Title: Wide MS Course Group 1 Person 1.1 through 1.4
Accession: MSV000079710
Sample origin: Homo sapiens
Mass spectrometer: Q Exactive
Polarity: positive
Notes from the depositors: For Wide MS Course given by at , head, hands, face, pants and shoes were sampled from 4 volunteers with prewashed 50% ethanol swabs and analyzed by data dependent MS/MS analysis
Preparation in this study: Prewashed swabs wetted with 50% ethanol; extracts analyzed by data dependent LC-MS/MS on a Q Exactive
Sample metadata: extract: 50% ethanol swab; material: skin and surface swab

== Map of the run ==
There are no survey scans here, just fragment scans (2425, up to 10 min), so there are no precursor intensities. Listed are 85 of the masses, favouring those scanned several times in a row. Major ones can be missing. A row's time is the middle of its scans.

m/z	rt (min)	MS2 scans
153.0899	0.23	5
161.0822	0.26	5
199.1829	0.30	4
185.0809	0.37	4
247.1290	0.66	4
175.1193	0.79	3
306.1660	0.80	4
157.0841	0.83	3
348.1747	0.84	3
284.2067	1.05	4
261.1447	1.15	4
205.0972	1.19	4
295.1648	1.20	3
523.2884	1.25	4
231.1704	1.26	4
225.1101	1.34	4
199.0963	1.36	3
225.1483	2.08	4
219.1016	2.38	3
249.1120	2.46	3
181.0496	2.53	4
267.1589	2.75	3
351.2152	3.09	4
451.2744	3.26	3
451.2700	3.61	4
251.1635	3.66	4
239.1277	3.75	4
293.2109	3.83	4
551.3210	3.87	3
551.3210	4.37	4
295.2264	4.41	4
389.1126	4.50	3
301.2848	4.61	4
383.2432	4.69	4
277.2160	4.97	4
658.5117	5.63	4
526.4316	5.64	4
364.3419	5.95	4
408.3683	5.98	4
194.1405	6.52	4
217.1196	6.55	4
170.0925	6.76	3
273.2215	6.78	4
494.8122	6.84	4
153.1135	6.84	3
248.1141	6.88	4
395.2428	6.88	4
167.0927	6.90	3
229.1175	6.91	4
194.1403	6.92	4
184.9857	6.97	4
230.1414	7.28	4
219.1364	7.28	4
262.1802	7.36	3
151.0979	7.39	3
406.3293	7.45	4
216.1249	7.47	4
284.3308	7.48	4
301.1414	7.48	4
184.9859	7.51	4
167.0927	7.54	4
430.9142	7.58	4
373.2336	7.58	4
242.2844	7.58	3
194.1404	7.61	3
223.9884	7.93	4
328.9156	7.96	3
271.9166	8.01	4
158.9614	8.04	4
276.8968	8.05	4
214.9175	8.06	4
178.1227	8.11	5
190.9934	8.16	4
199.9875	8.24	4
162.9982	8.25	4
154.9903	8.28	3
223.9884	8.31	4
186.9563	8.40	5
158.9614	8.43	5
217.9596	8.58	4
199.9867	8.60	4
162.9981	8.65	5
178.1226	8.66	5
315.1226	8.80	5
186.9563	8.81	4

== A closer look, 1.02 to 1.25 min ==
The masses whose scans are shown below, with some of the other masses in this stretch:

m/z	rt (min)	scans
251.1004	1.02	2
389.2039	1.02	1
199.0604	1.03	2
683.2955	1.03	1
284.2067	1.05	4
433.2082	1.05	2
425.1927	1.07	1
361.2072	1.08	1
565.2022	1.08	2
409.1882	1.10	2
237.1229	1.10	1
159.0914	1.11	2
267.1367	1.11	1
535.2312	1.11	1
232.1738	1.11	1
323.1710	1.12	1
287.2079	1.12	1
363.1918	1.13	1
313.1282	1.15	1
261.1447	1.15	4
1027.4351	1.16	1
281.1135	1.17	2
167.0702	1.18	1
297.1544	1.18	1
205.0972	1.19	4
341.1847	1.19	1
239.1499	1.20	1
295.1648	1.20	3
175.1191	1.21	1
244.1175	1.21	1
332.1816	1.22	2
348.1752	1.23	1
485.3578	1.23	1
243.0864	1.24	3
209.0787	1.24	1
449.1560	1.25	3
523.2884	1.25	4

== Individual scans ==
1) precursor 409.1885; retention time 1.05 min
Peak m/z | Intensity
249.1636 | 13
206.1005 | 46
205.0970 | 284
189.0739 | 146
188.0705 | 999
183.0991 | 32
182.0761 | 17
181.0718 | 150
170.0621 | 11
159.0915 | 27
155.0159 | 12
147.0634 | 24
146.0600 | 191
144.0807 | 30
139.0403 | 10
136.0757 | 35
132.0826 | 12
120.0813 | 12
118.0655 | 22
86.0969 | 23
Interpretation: Composition C22H25N4O4+; not identified further. (p = 0.99). Class: Indoles and derivatives.
Fragment ions: 205.0970 C11H13N2O2+ | 188.0705 C11H10NO2+ | 181.0718 C7H9N4O2+ | 146.0600 C9H8NO+

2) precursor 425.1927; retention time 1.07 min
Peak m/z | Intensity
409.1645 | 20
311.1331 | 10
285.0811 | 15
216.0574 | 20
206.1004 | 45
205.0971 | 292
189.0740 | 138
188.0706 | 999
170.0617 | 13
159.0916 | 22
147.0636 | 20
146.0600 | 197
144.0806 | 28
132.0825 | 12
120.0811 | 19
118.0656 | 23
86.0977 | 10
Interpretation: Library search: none. No formula scored well.

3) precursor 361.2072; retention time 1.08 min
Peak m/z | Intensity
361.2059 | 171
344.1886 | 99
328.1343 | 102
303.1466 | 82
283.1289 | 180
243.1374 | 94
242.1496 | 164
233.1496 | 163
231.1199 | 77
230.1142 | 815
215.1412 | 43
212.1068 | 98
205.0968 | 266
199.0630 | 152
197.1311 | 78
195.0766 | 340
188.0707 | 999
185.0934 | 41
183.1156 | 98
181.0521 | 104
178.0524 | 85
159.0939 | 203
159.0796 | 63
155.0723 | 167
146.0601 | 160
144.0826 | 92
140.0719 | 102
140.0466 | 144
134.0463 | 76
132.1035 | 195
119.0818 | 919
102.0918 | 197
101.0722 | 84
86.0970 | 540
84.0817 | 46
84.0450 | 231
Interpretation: Likely formula C15H28N4O6 ([M+H]+, ion C15H29N4O6+). (p = 0.96).
Fragment ions: 361.2059 precursor | 283.1289 C13H19N2O5+ | 242.1496 C11H20N3O3+ (loss of C4H9NO3) | 233.1496 C10H21N2O4+ (loss of C5H8N2O2) | 230.1142 C9H16N3O4+ (loss of C6H13NO2) | 212.1068 C14H14NO+ | 199.0630 C12H9NO2+• | 195.0766 C9H11N2O3+ | 188.0707 C11H10NO2+ | 181.0521 C12H7NO+• | 155.0723 C11H9N+• | 146.0601 C9H8NO+ | 140.0466 C7H8O3+• | 119.0818 C4H11N2O2+ | 102.0918 C5H12NO+ | 86.0970 C5H12N+ | 84.0817 C5H10N+ | 84.0450 C4H6NO+

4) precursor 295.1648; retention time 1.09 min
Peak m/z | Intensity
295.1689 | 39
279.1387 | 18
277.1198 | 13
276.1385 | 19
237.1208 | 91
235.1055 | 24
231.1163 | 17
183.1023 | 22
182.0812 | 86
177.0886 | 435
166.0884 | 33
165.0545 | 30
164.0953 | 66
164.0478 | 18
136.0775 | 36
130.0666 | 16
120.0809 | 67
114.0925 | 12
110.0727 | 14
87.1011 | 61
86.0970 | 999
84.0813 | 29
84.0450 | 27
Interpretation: Tentatively H-Leu-Tyr-OH, CC(C)CC(N)C(=O)NC(Cc1ccc(O)cc1)C(=O)O or a related isomer (C15H22N2O4, [M+H]+). (p = 0.53). Class: Carboxylic acids and derivatives.
Fragment ions: 295.1689 precursor | 182.0812 C9H12NO3+ (loss of C6H11NO) | 120.0809 C8H10N+ (loss of C7H13NO4) | 86.0970 C5H12N+

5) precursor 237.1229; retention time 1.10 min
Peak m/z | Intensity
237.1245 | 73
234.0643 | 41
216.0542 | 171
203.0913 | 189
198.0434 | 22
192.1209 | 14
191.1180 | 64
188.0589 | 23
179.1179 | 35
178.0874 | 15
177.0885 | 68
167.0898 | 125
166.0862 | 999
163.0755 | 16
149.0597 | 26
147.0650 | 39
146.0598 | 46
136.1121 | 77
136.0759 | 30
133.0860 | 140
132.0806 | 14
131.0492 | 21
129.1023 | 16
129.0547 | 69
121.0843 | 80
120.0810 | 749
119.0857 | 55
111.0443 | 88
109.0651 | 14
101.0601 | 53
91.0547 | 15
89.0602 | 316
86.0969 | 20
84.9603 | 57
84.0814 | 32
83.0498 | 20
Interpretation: Likely formula C12H16N2O3 ([M+H]+, ion C12H17N2O3+). (p = 0.96). Class: Carboxylic acids and derivatives.
Fragment ions: 237.1245 precursor | 191.1180 C11H15N2O+ (loss of CH2O2) | 166.0862 C9H12NO2+ (loss of C3H5NO) | 146.0598 C9H8NO+ (loss of C3H9NO2) | 136.1121 C9H14N+ (loss of C3H3NO3) | 129.0547 C6H9O3+ (loss of C6H8N2) | 120.0810 C8H10N+ (loss of C4H7NO3) | 119.0857 C9H11+ (loss of C3H6N2O3) | 111.0443 C6H7O2+ (loss of C6H10N2O) | 101.0601 C5H9O2+ (loss of C7H8N2O)
Candidates for C12H16N2O3 [M+H]+, with the chance of each: 2-[[2-(methylamino)acetyl]amino]-3-phenylpropanoic acid, CNCC(=O)NC(Cc1ccccc1)C(=O)O (in silico): 0.19 | beta-Ala-Phe, NCCC(=O)NC(Cc1ccccc1)C(=O)O: 0.04 | other: 0.77

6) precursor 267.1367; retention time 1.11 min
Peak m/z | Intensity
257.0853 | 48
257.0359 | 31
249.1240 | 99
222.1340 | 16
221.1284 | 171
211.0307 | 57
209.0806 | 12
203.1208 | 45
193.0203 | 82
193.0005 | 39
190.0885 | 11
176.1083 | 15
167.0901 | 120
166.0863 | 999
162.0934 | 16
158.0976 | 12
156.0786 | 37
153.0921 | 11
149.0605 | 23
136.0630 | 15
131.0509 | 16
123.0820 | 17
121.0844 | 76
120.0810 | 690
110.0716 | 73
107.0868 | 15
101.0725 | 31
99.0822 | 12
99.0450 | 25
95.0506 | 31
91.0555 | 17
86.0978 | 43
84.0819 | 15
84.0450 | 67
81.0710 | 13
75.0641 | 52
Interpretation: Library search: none. No formula scored well. Small ions: 120.0810 C8H10N+.

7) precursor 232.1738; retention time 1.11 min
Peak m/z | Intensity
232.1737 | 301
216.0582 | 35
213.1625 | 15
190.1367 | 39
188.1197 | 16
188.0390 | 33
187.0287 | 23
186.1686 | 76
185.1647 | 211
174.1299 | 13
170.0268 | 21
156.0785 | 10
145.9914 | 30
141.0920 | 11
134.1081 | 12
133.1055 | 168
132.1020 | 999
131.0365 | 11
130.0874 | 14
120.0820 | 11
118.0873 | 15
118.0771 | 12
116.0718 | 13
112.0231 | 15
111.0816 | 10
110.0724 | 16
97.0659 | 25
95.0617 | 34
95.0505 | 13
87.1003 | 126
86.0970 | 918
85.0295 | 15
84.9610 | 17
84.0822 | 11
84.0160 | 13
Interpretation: Likely formula C11H22N2O3 ([M+H]+, ion C11H23N2O3+). (p = 0.93) Class: Carboxylic acids and derivatives. The selected precursor is its M+1 isotope peak.

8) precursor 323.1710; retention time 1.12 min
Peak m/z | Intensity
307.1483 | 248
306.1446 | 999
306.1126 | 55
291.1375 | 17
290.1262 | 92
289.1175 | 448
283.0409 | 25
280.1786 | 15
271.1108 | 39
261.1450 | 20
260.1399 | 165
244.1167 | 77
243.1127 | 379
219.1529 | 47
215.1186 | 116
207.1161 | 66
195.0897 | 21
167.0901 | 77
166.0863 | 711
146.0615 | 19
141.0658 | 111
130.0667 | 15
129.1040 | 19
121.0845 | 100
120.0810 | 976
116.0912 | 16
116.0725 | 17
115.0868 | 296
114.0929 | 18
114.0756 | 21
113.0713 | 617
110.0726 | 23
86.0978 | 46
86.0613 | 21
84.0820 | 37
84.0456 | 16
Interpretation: Likely formula C15H22N4O4 ([M+H]+, ion C15H23N4O4+). (p = 0.91).
Fragment ions: 306.1446 C15H20N3O4+ (loss of NH3) | 260.1399 C14H18N3O2+ (loss of CH5NO2) | 243.1127 C14H15N2O2+ | 215.1186 C13H15N2O+ (loss of C2H8N2O3) | 166.0863 C9H12NO2+ (loss of C6H11N3O2) | 141.0658 C6H9N2O2+ (loss of C9H14N2O2) | 120.0810 C8H10N+ | 115.0868 C5H11N2O+ | 113.0713 C5H9N2O+
Candidates for C15H22N4O4 [M+H]+, with the chance of each: NC(=O)NCCCC(N)C(=O)NC(Cc1ccccc1)C(=O)O (in silico): 0.21 | other: 0.79

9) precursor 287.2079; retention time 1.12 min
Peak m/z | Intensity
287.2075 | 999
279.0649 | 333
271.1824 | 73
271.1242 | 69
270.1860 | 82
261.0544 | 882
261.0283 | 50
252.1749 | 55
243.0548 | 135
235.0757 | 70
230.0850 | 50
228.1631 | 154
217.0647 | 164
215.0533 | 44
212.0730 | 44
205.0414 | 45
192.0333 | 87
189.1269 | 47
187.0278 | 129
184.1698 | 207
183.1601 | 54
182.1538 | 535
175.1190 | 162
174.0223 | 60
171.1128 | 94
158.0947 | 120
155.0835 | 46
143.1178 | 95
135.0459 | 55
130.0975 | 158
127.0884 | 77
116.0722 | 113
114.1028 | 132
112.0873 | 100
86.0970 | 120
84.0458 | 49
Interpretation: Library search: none. No formula scored well. Small ions: 171.1128 C8H15N2O2+, 143.1178 C7H15N2O+, 130.0975 C5H12N3O+, 114.1028 C5H12N3+, 86.0970 C5H12N+.

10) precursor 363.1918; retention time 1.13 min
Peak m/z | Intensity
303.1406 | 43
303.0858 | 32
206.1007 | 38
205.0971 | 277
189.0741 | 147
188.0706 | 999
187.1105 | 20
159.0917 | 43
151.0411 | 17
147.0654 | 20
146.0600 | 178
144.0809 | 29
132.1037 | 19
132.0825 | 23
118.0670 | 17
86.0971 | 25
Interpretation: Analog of Trp-C7:0 (CCCCCCC(=O)NC(Cc1c[nH]c2ccccc12)C(=O)O); mass difference +46.0055, +CH2O2. (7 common, 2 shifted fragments) So [M+H]+ of C19H26N2O5. The formula is firmer than the structure.
Fragment ions: 205.0971 C11H13N2O2+ (loss of C8H14O3) | 188.0706 C11H10NO2+ (loss of C8H17NO3) | 159.0917 C10H11N2+ | 146.0600 C9H8NO+ | 144.0809 C10H10N+

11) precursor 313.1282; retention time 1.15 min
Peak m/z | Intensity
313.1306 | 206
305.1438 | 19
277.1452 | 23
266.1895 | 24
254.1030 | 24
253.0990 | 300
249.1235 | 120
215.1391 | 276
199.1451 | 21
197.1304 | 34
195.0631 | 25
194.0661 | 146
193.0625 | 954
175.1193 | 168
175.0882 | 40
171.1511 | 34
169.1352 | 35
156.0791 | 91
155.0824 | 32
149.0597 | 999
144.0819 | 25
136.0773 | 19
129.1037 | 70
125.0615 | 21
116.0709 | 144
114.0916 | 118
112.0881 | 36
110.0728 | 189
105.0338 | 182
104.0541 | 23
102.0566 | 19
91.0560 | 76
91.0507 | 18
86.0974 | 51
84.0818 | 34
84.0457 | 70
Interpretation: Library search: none. No formula scored well. Small ions: 116.0709 C5H10NO2+, 114.0916 C6H12NO+.

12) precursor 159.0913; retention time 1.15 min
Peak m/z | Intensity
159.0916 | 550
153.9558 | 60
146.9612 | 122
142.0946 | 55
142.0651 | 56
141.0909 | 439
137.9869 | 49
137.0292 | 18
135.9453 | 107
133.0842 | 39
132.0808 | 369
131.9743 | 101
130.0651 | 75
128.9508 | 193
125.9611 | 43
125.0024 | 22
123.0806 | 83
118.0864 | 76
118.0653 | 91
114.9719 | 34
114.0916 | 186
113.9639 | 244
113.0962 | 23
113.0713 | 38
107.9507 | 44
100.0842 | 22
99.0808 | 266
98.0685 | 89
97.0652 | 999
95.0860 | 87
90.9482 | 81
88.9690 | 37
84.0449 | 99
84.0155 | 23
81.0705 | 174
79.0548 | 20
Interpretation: Tentative composition C10H11N2+. A better scan would help confirm this. Much of the strong signal is not assigned to this ion.

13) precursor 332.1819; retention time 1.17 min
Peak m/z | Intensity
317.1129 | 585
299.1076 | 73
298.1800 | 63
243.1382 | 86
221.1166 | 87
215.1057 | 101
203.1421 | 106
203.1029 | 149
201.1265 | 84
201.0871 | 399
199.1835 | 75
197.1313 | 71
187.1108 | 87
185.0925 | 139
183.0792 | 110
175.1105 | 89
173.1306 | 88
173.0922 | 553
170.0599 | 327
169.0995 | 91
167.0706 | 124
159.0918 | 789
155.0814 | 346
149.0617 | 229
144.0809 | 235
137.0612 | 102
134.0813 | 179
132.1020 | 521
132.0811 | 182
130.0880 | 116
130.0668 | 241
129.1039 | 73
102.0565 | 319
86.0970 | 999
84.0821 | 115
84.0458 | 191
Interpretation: Likely formula C14H25N3O6 ([M+H]+, ion C14H26N3O6+). (p = 0.98).
Fragment ions: 221.1166 C13H17O3+ | 215.1057 C12H13N3O+• | 203.1421 C12H17N3+• | 203.1029 C8H15N2O4+ (loss of C6H11NO2) | 201.0871 C8H13N2O4+ (loss of C6H13NO2) | 185.0925 C8H13N2O3+ (loss of C6H13NO3) | 183.0792 C11H9N3+• | 173.0922 C7H13N2O3+ (loss of C7H13NO3) | 170.0599 C11H8NO+ | 167.0706 C9H11O3+ (loss of C5H15N3O3) | 159.0918 C10H11N2+ | 155.0814 C7H11N2O2+ (loss of C7H15NO4) | 144.0809 C10H10N+ | 134.0813 C5H12NO3+ (loss of C9H14N2O3) | 132.1020 C6H14NO2+ | 132.0811 C9H10N+ | 86.0970 C5H12N+

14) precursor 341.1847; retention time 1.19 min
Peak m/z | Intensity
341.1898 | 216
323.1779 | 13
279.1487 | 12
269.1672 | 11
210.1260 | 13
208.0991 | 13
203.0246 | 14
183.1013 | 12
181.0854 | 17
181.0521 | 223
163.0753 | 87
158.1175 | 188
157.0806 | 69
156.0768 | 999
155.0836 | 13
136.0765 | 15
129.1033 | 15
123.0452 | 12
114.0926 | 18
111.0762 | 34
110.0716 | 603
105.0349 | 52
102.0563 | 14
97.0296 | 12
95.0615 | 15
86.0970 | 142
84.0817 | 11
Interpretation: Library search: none. No formula scored well. Small ions: 158.1175 C8H16NO2+, 86.0970 C5H12N+.

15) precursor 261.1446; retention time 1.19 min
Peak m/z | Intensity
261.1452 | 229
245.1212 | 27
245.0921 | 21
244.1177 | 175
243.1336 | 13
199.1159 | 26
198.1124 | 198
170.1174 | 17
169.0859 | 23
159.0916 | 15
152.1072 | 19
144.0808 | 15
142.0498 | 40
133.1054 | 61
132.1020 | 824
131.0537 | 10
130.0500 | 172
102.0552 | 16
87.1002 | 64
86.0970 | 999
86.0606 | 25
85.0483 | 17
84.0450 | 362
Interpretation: [M+H]+ of gamma-Glutamylleucine (C11H20N2O5); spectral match. CC(C)CC(NC(=O)CCC(N)C(=O)O)C(=O)O No standard was run, so an isomer is possible. (Carboxylic acids and derivatives).
Fragment ions: 261.1452 precursor | 244.1177 C11H18NO5+ (loss of NH3) | 243.1336 C11H19N2O4+ (loss of H2O) | 198.1124 C10H16NO3+ (loss of CH5NO2) | 170.1174 C9H16NO2+ (loss of C2H5NO3) | 169.0859 C9H13O3+ (loss of C2H8N2O2) | 152.1072 C9H14NO+ (loss of C2H7NO4) | 142.0498 C6H8NO3+ (loss of C5H13NO2) | 132.1020 C6H14NO2+ (loss of C5H7NO3) | 130.0500 C5H8NO3+ (loss of C6H13NO2) | 102.0552 C4H8NO2+ (loss of C7H13NO3) | 86.0970 C5H12N+ (loss of C6H9NO5) | 86.0606 C4H8NO+ (loss of C7H13NO4) | 84.0450 C4H6NO+ (loss of C7H15NO4)

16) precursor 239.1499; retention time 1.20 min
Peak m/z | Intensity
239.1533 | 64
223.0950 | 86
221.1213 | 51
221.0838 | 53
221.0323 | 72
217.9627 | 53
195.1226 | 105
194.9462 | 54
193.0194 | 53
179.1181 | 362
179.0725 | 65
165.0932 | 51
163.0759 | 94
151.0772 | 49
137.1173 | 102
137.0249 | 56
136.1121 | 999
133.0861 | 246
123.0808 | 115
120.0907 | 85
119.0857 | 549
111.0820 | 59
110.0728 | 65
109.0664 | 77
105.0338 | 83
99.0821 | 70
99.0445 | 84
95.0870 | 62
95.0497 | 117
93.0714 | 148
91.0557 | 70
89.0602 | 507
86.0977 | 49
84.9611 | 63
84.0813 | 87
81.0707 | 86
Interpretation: Composition C10H23O6+; not identified further. A better scan would help confirm this. (p = 0.92).
Fragment ions: 195.1226 C8H19O5+ (loss of C2H4O) | 133.0861 C6H13O3+ (loss of C4H10O3) | 119.0857 C9H11+ | 105.0338 C7H5O+ | 99.0445 C5H7O2+ | 95.0497 C6H7O+ | 89.0602 C4H9O2+ (loss of C6H14O4) | 81.0707 C6H9+

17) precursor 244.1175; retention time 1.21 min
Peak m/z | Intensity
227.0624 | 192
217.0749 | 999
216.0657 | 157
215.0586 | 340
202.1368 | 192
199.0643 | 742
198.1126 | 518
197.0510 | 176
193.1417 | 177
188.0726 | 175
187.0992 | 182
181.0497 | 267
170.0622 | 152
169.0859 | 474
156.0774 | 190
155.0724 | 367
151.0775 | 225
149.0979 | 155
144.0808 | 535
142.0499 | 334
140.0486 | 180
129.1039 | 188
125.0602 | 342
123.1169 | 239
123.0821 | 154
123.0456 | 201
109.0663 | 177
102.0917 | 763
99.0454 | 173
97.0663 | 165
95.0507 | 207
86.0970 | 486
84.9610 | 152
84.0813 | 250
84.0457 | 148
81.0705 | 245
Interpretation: Appears at about the same time as scan 15, and together they fit one molecule, C11H20N2O5, as [M+H]+ there and [M+H-NH3]+ here. From this scan alone: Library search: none. No formula scored well. Losses from the precursor: CH2O2 to 198.1126, C2H5NO2 to 169.0859. Small ions: 142.0499 C6H8NO3+, 125.0602 C7H9O2+, 102.0917 C5H12NO+, 86.0970 C5H12N+, 84.0813 C5H10N+, 81.0705 C6H9+.

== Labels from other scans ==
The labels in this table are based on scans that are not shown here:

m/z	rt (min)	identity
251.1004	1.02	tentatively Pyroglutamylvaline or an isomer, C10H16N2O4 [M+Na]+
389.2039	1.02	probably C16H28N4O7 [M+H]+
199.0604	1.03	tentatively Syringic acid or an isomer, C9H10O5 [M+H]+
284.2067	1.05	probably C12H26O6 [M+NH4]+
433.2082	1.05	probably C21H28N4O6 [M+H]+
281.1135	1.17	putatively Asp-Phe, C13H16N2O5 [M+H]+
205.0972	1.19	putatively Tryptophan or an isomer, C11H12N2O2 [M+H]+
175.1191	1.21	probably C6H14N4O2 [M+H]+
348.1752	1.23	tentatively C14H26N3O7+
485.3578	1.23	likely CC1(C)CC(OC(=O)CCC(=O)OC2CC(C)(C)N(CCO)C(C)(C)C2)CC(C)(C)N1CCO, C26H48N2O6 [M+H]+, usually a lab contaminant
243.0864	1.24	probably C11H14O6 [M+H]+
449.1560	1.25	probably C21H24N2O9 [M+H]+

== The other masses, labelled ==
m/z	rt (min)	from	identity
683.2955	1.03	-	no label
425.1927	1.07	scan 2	no label
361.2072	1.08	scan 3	probably C15H28N4O6 [M+H]+
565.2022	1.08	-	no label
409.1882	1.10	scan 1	C22H25N4O4+
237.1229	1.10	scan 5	probably C12H16N2O3 [M+H]+
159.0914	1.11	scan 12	tentatively C10H11N2+ (the spectrum may be mixed)
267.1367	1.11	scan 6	no label
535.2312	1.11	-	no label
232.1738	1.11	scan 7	perhaps an isotope peak of C11H23N2O3+
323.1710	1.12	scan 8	probably C15H22N4O4 [M+H]+
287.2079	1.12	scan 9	no label
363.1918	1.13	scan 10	probably C19H26N2O5 [M+H]+
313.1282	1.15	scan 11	no label
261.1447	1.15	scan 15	putatively gamma-Glutamylleucine or an isomer, C11H20N2O5 [M+H]+
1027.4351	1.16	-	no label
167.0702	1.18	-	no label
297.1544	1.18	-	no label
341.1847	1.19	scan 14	no label
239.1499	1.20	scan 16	probably C10H23O6+
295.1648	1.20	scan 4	tentatively H-Leu-Tyr-OH or an isomer, C15H22N2O4 [M+H]+
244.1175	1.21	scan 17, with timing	probably [M+H-NH3]+ of the molecule that gives 261.1447 (putatively gamma-Glutamylleucine or an isomer)
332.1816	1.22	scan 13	probably C14H25N3O6 [M+H]+
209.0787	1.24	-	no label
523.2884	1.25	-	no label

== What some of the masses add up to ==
- At 1.15 min, 2 masses probably come from one molecule, putatively gamma-Glutamylleucine or an isomer (C11H20N2O5): 261.1447 [M+H]+ and 244.1175 [M+H-NH3]+.